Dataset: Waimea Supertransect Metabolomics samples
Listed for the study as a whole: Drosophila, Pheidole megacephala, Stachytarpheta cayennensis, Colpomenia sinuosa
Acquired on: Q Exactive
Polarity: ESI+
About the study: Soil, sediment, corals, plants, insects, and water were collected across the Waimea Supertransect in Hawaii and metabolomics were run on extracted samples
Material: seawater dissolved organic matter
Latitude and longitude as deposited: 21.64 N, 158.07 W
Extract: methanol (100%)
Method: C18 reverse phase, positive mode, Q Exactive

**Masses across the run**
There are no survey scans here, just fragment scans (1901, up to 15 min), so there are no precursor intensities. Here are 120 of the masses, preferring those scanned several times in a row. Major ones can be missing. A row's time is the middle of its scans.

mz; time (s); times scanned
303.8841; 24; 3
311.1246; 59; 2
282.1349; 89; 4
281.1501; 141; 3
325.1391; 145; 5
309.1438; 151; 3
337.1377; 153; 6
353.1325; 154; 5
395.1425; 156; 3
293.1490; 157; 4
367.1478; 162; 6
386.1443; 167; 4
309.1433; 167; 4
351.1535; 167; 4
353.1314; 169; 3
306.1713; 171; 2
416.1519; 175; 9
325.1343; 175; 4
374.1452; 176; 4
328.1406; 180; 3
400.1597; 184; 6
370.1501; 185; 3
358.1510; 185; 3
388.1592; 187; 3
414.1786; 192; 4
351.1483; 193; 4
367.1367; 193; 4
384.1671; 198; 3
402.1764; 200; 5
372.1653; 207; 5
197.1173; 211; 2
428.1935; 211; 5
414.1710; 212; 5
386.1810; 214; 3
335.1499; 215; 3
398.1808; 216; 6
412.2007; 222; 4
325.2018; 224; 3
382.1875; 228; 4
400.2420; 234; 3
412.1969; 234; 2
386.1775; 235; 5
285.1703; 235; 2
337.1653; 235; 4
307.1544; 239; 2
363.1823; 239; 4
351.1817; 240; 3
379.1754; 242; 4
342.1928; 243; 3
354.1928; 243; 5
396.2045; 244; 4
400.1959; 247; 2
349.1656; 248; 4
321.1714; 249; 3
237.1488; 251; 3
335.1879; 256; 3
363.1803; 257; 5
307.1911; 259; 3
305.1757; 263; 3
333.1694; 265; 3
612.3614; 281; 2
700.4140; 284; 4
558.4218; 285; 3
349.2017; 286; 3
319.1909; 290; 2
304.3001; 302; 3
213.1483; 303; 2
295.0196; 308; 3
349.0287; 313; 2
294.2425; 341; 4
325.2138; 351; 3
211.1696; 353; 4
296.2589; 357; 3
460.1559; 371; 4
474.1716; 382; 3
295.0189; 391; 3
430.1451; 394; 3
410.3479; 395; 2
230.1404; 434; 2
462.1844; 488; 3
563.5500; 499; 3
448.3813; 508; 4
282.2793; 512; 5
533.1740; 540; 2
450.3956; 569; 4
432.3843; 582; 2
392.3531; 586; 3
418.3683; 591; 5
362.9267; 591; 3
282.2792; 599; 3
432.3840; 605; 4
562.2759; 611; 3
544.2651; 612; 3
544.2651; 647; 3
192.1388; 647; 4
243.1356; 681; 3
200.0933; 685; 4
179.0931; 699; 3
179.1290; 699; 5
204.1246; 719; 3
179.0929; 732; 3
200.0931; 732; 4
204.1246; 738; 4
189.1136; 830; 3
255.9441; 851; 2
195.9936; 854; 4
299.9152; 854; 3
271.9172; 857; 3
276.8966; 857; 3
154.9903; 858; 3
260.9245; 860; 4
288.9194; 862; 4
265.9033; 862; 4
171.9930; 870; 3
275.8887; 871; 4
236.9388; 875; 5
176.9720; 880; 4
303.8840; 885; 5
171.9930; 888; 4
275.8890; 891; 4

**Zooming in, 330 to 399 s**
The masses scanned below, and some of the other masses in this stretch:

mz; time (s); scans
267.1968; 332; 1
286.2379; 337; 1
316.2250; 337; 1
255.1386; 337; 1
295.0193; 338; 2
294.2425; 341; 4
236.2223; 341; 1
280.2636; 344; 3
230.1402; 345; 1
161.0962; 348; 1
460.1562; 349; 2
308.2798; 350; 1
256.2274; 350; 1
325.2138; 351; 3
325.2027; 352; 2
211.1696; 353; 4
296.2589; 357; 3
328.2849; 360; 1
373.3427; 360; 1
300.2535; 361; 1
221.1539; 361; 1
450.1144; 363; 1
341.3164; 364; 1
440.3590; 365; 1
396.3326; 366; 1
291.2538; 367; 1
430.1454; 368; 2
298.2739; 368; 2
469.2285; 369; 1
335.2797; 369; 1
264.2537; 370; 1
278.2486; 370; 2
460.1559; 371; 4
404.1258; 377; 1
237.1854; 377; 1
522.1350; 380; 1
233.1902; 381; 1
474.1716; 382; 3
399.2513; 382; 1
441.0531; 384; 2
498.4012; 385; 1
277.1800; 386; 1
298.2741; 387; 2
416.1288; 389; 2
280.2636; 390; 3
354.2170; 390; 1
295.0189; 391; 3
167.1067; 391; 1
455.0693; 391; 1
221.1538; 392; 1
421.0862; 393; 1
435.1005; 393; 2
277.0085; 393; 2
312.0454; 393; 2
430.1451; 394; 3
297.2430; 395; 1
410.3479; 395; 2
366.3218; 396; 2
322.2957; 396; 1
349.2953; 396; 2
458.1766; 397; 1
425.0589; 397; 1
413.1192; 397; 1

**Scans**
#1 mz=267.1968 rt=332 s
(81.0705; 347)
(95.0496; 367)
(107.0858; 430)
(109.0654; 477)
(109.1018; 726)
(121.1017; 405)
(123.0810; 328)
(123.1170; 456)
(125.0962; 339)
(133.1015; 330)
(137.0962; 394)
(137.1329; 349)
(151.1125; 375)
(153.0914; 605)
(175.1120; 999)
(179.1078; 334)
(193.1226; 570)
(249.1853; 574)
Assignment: Tentative composition C16H27O3+.
Peaks: 249.1853: C16H25O2+ loss of H2O; 193.1226: C12H17O2+ loss of C4H10O; 179.1078: C11H15O2+ loss of C5H12O; 153.0914: C9H13O2+; 151.1125: C10H15O+; 137.1329: C10H17+; 137.0962: C9H13O+; 133.1015: C10H13+; 125.0962: C8H13O+; 123.1170: C9H15+; 123.0810: C8H11O+; 121.1017: C9H13+; 109.1018: C8H13+; 109.0654: C7H9O+; 107.0858: C8H11+; 95.0496: C6H7O+; 81.0705: C6H9+

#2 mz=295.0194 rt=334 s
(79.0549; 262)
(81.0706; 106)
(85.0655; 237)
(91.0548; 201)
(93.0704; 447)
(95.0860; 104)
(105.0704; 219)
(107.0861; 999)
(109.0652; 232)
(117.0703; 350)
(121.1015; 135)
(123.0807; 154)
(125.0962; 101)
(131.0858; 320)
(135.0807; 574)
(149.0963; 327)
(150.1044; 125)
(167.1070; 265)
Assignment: Small ions: 93.0704 C7H9+, 91.0548 C7H7+, 85.0655 C5H9O+, 81.0706 C6H9+, 79.0549 C6H7+. Ranked ion formulas (unconfirmed): C14H12ClO3S+ 0.11. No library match.

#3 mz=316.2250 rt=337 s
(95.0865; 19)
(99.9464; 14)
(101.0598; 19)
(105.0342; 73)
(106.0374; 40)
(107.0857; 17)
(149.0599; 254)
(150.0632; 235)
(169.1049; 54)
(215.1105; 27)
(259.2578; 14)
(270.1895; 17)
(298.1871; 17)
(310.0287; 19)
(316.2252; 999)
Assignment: Ion formula C18H31NNaO2+; adduct and structure open. This ion alone may not settle the call.

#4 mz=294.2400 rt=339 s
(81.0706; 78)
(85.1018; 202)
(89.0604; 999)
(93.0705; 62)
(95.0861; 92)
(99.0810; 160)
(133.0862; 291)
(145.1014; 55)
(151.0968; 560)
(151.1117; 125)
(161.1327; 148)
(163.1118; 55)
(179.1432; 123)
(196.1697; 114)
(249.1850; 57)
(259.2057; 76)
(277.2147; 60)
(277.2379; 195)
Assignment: Tentative composition C18H32NO2+.
Peaks: 259.2057: C18H27O+ loss of H2O + NH3; 249.1850: C16H25O2+ loss of C2H7N; 196.1697: C12H22NO+ loss of C6H10O; 179.1432: C12H19O+; 163.1118: C11H15O+; 161.1327: C12H17+; 151.1117: C10H15O+; 145.1014: C11H13+; 99.0810: C6H11O+; 95.0861: C7H11+; 93.0705: C7H9+; 85.1018: C6H13+; 81.0706: C6H9+

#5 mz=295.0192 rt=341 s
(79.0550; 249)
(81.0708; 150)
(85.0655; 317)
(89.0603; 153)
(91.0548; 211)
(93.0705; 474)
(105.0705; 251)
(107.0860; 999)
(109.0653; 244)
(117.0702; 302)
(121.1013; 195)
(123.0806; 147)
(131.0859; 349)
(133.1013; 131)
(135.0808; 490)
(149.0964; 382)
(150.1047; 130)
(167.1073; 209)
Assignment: Small ions: 93.0705 C7H9+, 91.0548 C7H7+, 89.0603 C4H9O2+, 85.0655 C5H9O+, 81.0708 C6H9+, 79.0550 C6H7+. Ranked ion formulas (unconfirmed): C11H12BrN4O+ 0.11. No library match.

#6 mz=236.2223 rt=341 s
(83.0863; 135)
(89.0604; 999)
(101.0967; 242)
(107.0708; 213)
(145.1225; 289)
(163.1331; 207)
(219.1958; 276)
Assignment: [M+NH4]+ of C12H26O3, probably 1-[2-(2-butoxyethoxy)ethoxy]butane, CCCCOCCOCCOCCCC.
Possible structures for C12H26O3 [M+NH4]+ (probability): 0.80 1-[2-(2-butoxyethoxy)ethoxy]butane, CCCCOCCOCCOCCCC; 0.20 not listed
Peaks: 219.1958: C12H27O3+ loss of NH3; 163.1331: C8H19O3+ (piece *OCCOCCOCCCC); 107.0708: C4H11O3+; 101.0967: C6H13O+ (piece *CCOCCCC); 83.0863: C6H11+

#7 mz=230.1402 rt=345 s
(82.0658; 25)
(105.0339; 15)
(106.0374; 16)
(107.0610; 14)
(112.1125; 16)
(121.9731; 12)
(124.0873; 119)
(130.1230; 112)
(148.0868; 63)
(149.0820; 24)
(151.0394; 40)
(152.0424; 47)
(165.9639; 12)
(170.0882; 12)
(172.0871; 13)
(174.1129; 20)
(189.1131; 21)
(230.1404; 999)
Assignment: Tentative composition C12H16N5+. This ion alone may not settle the call.

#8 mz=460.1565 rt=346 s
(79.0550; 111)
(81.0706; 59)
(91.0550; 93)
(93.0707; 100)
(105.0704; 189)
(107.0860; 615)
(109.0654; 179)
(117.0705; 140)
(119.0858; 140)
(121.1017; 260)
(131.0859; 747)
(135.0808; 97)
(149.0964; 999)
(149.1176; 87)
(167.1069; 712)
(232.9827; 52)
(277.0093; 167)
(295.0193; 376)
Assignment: Ranked ion formulas (unconfirmed): C18H26N3O11+ 0.62. If right, neutral C18H25N3O11, [M+H]+. Assuming C18H26N3O11+: fragment formulas: 167.1069 C10H15O2+, 149.1176 C7H17O3+, 149.0964 C10H13O+, 135.0808 C9H11O+, 131.0859 C10H11+, 121.1017 C9H13+, 119.0858 C9H11+, 117.0705 C9H9+, 109.0654 C7H9O+, 107.0860 C8H11+, 105.0704 C8H9+, 93.0707 C7H9+, 91.0550 C7H7+, 81.0706 C6H9+, 79.0550 C6H7+. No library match.

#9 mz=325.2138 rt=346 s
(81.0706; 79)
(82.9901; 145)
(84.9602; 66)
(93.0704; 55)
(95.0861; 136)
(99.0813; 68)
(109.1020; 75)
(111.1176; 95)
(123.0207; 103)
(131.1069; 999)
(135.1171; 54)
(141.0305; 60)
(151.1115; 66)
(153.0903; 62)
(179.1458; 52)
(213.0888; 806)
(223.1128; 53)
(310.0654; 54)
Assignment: Tentative composition C15H34O5P+.
Peaks: 213.0888: C7H18O5P+; 151.1115: C10H15O+; 135.1171: C10H15+; 131.1069: C7H15O2+; 123.0207: C3H8O3P+; 111.1176: C8H15+; 109.1020: C8H13+; 99.0813: C6H11O+; 95.0861: C7H11+; 93.0704: C7H9+; 82.9901: H4O3P+; 81.0706: C6H9+

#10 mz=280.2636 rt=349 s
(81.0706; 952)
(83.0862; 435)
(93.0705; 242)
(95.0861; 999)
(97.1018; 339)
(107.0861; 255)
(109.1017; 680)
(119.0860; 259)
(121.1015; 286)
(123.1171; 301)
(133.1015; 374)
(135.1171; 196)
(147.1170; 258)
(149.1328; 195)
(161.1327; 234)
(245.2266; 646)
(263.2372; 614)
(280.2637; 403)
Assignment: Ion formula C18H34NO+; adduct and structure open.
Peaks: 280.2637: precursor; 263.2372: C18H31O+ loss of NH3; 245.2266: C18H29+ loss of H2O + NH3; 149.1328: C11H17+; 147.1170: C11H15+; 135.1171: C10H15+; 133.1015: C10H13+; 123.1171: C9H15+; 121.1015: C9H13+; 119.0860: C9H11+; 109.1017: C8H13+; 107.0861: C8H11+; 97.1018: C7H13+; 95.0861: C7H11+; 93.0705: C7H9+; 83.0862: C6H11+; 81.0706: C6H9+

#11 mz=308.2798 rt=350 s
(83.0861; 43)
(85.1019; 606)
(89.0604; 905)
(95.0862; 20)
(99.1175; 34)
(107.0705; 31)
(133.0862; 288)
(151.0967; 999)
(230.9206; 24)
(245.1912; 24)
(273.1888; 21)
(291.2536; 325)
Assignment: Tentatively 2-[2-(2-decoxyethoxy)ethoxy]ethanol, CCCCCCCCCCOCCOCCOCCO or a related isomer (C16H34O4, [M+NH4]+). Likely class: Organooxygen compounds.
Peaks: 291.2536: C16H35O4+ loss of NH3; 151.0967: C6H15O4+; 85.1019: C6H13+; 83.0861: C6H11+

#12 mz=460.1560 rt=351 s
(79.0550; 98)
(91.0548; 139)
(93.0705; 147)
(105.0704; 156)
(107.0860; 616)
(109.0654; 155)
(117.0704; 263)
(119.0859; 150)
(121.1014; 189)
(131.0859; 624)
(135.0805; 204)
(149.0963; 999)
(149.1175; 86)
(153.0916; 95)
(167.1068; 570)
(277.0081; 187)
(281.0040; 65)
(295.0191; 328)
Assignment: Small ions: 149.1175 C7H17O3+, 131.0859 C10H11+, 121.1014 C9H13+, 119.0859 C9H11+, 117.0704 C9H9+, 109.0654 C7H9O+, 107.0860 C8H11+, 105.0704 C8H9+, 93.0705 C7H9+, 91.0548 C7H7+, 79.0550 C6H7+. Ranked ion formulas (unconfirmed): C18H26N3O11+ 0.47. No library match.

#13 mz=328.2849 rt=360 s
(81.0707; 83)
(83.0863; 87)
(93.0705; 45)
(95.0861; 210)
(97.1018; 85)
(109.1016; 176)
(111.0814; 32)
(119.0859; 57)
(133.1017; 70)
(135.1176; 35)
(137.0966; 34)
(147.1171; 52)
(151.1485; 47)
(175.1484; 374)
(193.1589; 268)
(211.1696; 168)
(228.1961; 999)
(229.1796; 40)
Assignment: Ion formula C19H38NO3+; adduct and structure open. This scan alone may not settle the call.
Peaks: 228.1961: C13H26NO2+; 211.1696: C13H23O2+; 175.1484: C13H19+; 151.1485: C11H19+; 147.1171: C11H15+; 133.1017: C10H13+; 119.0859: C9H11+; 109.1016: C8H13+; 97.1018: C7H13+; 95.0861: C7H11+; 93.0705: C7H9+; 83.0863: C6H11+; 81.0707: C6H9+

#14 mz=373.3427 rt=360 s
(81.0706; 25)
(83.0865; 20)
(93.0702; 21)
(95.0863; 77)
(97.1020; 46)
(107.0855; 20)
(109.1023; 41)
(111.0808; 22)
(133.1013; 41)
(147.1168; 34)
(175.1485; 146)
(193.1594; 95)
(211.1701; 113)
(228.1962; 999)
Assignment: Ranked ion formulas (unconfirmed): C21H45N2O3+ 0.85. Assuming C21H45N2O3+: assigned ions: 228.1962 C13H26NO2+, 193.1594 C13H21O+, 175.1485 C13H19+, 133.1013 C10H13+, 109.1023 C8H13+, 97.1020 C7H13+, 95.0863 C7H11+. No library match.

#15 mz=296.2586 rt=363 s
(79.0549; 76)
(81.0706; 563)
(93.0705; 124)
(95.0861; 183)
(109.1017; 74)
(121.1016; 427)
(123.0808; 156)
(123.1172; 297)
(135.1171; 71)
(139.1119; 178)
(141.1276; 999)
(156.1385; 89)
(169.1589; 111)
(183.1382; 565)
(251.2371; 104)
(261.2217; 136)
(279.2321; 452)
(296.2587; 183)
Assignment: Ion formula C18H34NO2+; adduct and structure open.
Peaks: 296.2587: precursor; 279.2321: C18H31O2+ loss of NH3; 261.2217: C18H29O+ loss of H2O + NH3; 251.2371: C17H31O+ loss of CH3NO; 183.1382: C11H19O2+; 169.1589: C11H21O+; 156.1385: C9H18NO+; 141.1276: C9H17O+; 139.1119: C9H15O+; 135.1171: C10H15+; 123.1172: C9H15+; 123.0808: C8H11O+; 121.1016: C9H13+; 109.1017: C8H13+; 95.0861: C7H11+; 93.0705: C7H9+; 81.0706: C6H9+; 79.0549: C6H7+

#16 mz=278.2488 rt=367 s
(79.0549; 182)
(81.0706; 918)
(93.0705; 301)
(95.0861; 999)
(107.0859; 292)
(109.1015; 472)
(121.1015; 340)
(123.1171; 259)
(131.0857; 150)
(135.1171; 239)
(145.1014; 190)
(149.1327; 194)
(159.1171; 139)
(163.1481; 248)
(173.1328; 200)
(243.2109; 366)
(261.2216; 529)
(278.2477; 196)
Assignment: Ion formula C18H32NO+; adduct and structure open.
Peaks: 278.2477: precursor; 261.2216: C18H29O+ loss of NH3; 243.2109: C18H27+ loss of H2O + NH3; 163.1481: C12H19+; 149.1327: C11H17+; 145.1014: C11H13+; 135.1171: C10H15+; 131.0857: C10H11+; 123.1171: C9H15+; 121.1015: C9H13+; 109.1015: C8H13+; 107.0859: C8H11+; 95.0861: C7H11+; 93.0705: C7H9+; 81.0706: C6H9+; 79.0549: C6H7+

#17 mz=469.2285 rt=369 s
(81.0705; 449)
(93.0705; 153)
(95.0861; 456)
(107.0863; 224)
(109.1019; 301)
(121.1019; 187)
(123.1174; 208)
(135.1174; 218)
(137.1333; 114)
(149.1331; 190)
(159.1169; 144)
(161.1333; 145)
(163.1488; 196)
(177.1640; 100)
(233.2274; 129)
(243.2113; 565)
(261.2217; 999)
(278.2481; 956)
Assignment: Small ions: 163.1488 C12H19+, 161.1333 C12H17+, 159.1169 C12H15+, 149.1331 C11H17+, 137.1333 C10H17+, 135.1174 C10H15+, 123.1174 C9H15+, 121.1019 C9H13+, 109.1019 C8H13+, 107.0863 C8H11+, 95.0861 C7H11+, 93.0705 C7H9+, 81.0705 C6H9+. No confident formula. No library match.

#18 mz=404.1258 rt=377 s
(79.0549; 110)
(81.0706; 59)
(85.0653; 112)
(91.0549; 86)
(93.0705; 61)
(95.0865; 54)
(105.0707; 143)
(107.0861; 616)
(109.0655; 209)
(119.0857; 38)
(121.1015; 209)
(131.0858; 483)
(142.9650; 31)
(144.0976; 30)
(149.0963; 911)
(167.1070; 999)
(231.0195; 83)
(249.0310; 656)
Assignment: Ranked ion formulas (unconfirmed): C20H23NO6P+ 0.52. If right, neutral C20H22NO6P, [M+H]+. Assuming C20H23NO6P+: fragment formulas: 249.0310 C12H10O4P+, 167.1070 C10H15O2+, 149.0963 C10H13O+, 131.0858 C10H11+, 121.1015 C9H13+, 109.0655 C7H9O+, 107.0861 C8H11+, 105.0707 C8H9+, 95.0865 C7H11+, 93.0705 C7H9+, 91.0549 C7H7+, 85.0653 C5H9O+, 81.0706 C6H9+, 79.0549 C6H7+. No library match.

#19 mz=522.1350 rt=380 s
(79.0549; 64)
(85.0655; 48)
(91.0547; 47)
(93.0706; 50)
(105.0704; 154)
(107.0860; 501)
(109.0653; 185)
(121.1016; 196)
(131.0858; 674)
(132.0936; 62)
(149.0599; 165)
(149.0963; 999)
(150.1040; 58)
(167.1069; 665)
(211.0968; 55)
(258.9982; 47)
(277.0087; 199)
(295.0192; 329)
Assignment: Small ions: 131.0858 C10H11+, 121.1016 C9H13+, 109.0653 C7H9O+, 107.0860 C8H11+, 105.0704 C8H9+, 79.0549 C6H7+. No confident formula. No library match.

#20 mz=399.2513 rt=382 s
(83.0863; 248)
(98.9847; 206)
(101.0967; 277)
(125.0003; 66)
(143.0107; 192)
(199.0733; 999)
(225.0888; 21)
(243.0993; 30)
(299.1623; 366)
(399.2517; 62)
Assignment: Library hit: Tri(butoxyethyl)phosphate; C18H39O7P; [M+H]+; C(C)CCOCCOP(=O)(OCCOCCCC)OCCOCCCC. A positional isomer or stereoisomer could give the same spectrum.
Peaks: 399.2517: precursor; 299.1623: C12H28O6P+ (piece *OP(=O)(OCCOCCCC)OCCOCCCC); 243.0993: C8H20O6P+; 225.0888: C8H18O5P+; 199.0733: C6H16O5P+; 143.0107: C2H8O5P+; 125.0003: C2H6O4P+; 101.0967: C6H13O+ (piece *CCOCCCC); 98.9847: H4O4P+; 83.0863: C6H11+

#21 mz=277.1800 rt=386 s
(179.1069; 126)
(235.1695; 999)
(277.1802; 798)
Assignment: Ion formula C17H25O3+; adduct and structure open.
Peaks: 277.1802: precursor; 235.1695: C15H23O2+ loss of C2H2O; 179.1069: C11H15O2+ loss of C6H10O

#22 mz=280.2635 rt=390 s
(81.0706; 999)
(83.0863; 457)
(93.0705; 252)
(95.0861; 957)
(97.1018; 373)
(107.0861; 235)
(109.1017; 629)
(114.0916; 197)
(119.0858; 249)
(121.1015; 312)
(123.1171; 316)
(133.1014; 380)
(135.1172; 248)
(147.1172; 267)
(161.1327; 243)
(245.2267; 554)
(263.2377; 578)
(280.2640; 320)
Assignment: Ion formula C18H34NO+; adduct and structure open. Likely class: Fatty Acyls.
Peaks: 280.2640: precursor; 263.2377: C18H31O+ loss of NH3; 245.2267: C18H29+ loss of H2O + NH3; 147.1172: C11H15+; 135.1172: C10H15+; 133.1014: C10H13+; 123.1171: C9H15+; 121.1015: C9H13+; 119.0858: C9H11+; 114.0916: C6H12NO+; 109.1017: C8H13+; 107.0861: C8H11+; 97.1018: C7H13+; 95.0861: C7H11+; 93.0705: C7H9+; 83.0863: C6H11+; 81.0706: C6H9+

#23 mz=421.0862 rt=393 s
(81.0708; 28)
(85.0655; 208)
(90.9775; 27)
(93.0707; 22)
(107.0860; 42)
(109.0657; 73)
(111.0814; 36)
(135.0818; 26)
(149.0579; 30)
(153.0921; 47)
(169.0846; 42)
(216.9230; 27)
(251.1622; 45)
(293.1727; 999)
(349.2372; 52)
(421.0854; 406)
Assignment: Small ions: 109.0657 C7H9O+, 85.0655 C5H9O+. No confident formula. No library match.

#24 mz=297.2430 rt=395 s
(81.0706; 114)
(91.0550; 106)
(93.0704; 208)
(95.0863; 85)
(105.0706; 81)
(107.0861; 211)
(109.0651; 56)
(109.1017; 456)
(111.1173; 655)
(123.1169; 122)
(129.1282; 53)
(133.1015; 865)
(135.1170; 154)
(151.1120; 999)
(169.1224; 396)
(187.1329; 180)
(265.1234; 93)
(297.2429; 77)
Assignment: Ion formula C18H33O3+; adduct and structure open.
Peaks: 297.2429: precursor; 187.1329: C10H19O3+; 169.1224: C10H17O2+; 151.1120: C10H15O+; 135.1170: C10H15+; 133.1015: C10H13+; 129.1282: C8H17O+; 123.1169: C9H15+; 111.1173: C8H15+; 109.1017: C8H13+; 109.0651: C7H9O+; 107.0861: C8H11+; 105.0706: C8H9+; 95.0863: C7H11+; 93.0704: C7H9+; 91.0550: C7H7+; 81.0706: C6H9+

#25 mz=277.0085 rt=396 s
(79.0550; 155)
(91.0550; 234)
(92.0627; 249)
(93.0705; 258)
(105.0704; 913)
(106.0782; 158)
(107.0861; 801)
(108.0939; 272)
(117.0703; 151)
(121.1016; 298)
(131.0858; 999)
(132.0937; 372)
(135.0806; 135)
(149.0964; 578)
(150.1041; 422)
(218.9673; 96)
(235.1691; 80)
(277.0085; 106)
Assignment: No confident formula. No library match.

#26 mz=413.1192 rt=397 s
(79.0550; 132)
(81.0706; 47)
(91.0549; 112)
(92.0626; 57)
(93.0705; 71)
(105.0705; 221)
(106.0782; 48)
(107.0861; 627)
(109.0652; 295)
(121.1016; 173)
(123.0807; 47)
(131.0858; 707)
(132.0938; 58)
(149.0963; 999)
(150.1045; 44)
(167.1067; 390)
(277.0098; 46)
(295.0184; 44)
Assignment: Small ions: 131.0858 C10H11+, 121.1016 C9H13+, 109.0652 C7H9O+, 107.0861 C8H11+, 105.0705 C8H9+, 93.0705 C7H9+, 91.0549 C7H7+, 79.0550 C6H7+. Ranked ion formulas (unconfirmed): C20H22NaO8+ 0.09. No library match.

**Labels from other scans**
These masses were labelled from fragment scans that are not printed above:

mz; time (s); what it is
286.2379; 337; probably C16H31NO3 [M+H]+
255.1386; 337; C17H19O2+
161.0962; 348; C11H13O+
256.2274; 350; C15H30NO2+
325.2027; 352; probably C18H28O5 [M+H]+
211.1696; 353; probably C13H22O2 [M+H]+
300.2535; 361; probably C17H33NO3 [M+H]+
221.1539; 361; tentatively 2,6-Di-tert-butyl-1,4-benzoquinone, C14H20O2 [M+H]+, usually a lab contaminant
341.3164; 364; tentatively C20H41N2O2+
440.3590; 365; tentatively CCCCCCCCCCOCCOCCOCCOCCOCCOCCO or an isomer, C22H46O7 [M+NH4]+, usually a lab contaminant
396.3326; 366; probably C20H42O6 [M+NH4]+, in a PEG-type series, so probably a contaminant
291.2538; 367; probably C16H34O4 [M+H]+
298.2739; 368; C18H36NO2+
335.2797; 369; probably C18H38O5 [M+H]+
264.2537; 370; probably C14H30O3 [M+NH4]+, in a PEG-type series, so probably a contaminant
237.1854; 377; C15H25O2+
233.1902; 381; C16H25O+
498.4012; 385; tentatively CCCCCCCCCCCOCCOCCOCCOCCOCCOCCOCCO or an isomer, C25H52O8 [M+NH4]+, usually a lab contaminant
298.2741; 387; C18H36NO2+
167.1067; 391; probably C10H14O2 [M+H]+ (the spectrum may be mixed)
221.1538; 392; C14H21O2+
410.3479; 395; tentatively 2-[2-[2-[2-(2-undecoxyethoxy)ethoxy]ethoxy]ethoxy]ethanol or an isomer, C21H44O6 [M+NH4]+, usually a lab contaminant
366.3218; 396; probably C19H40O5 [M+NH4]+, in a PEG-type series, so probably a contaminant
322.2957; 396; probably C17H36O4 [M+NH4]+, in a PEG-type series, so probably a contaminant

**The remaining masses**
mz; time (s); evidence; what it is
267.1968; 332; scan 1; tentatively C16H27O3+
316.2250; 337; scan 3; probably C18H31NNaO2+
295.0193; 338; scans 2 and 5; no label
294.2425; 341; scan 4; tentatively C18H32NO2+
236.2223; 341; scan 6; likely 1-[2-(2-butoxyethoxy)ethoxy]butane, C12H26O3 [M+NH4]+, usually a lab contaminant
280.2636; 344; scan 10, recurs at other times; C18H34NO+ (perhaps background, or a peak's tail)
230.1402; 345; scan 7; tentatively C12H16N5+
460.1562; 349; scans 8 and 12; no label
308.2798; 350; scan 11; tentatively 2-[2-(2-decoxyethoxy)ethoxy]ethanol or an isomer, C16H34O4 [M+NH4]+, usually a lab contaminant
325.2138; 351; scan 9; tentatively C15H34O5P+
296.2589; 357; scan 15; C18H34NO2+
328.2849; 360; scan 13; probably C19H38NO3+
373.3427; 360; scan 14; no label
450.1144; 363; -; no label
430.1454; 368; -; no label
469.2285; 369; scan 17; no label
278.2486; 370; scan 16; C18H32NO+
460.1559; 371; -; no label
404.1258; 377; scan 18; no label
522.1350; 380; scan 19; no label
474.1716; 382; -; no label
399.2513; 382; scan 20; putatively Tri(butoxyethyl)phosphate, C18H39O7P [M+H]+, usually a lab contaminant
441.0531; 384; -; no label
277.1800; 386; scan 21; C17H25O3+
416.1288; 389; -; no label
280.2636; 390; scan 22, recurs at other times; C18H34NO+ (perhaps background, or a peak's tail)
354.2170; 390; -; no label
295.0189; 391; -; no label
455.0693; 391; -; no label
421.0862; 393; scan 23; no label
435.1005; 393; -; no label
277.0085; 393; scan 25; no label
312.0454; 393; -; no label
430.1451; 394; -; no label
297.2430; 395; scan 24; C18H33O3+
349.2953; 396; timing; probably [M+H]+ of the molecule that gives 366.3218 (C19H40O5), in a PEG-type series, so probably a contaminant
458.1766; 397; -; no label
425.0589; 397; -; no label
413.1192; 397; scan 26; no label

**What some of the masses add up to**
- At 396 s, 2 masses probably come from one molecule, C19H40O5, in a PEG-type series, so probably a contaminant: 366.3218 [M+NH4]+ and 349.2953 [M+H]+.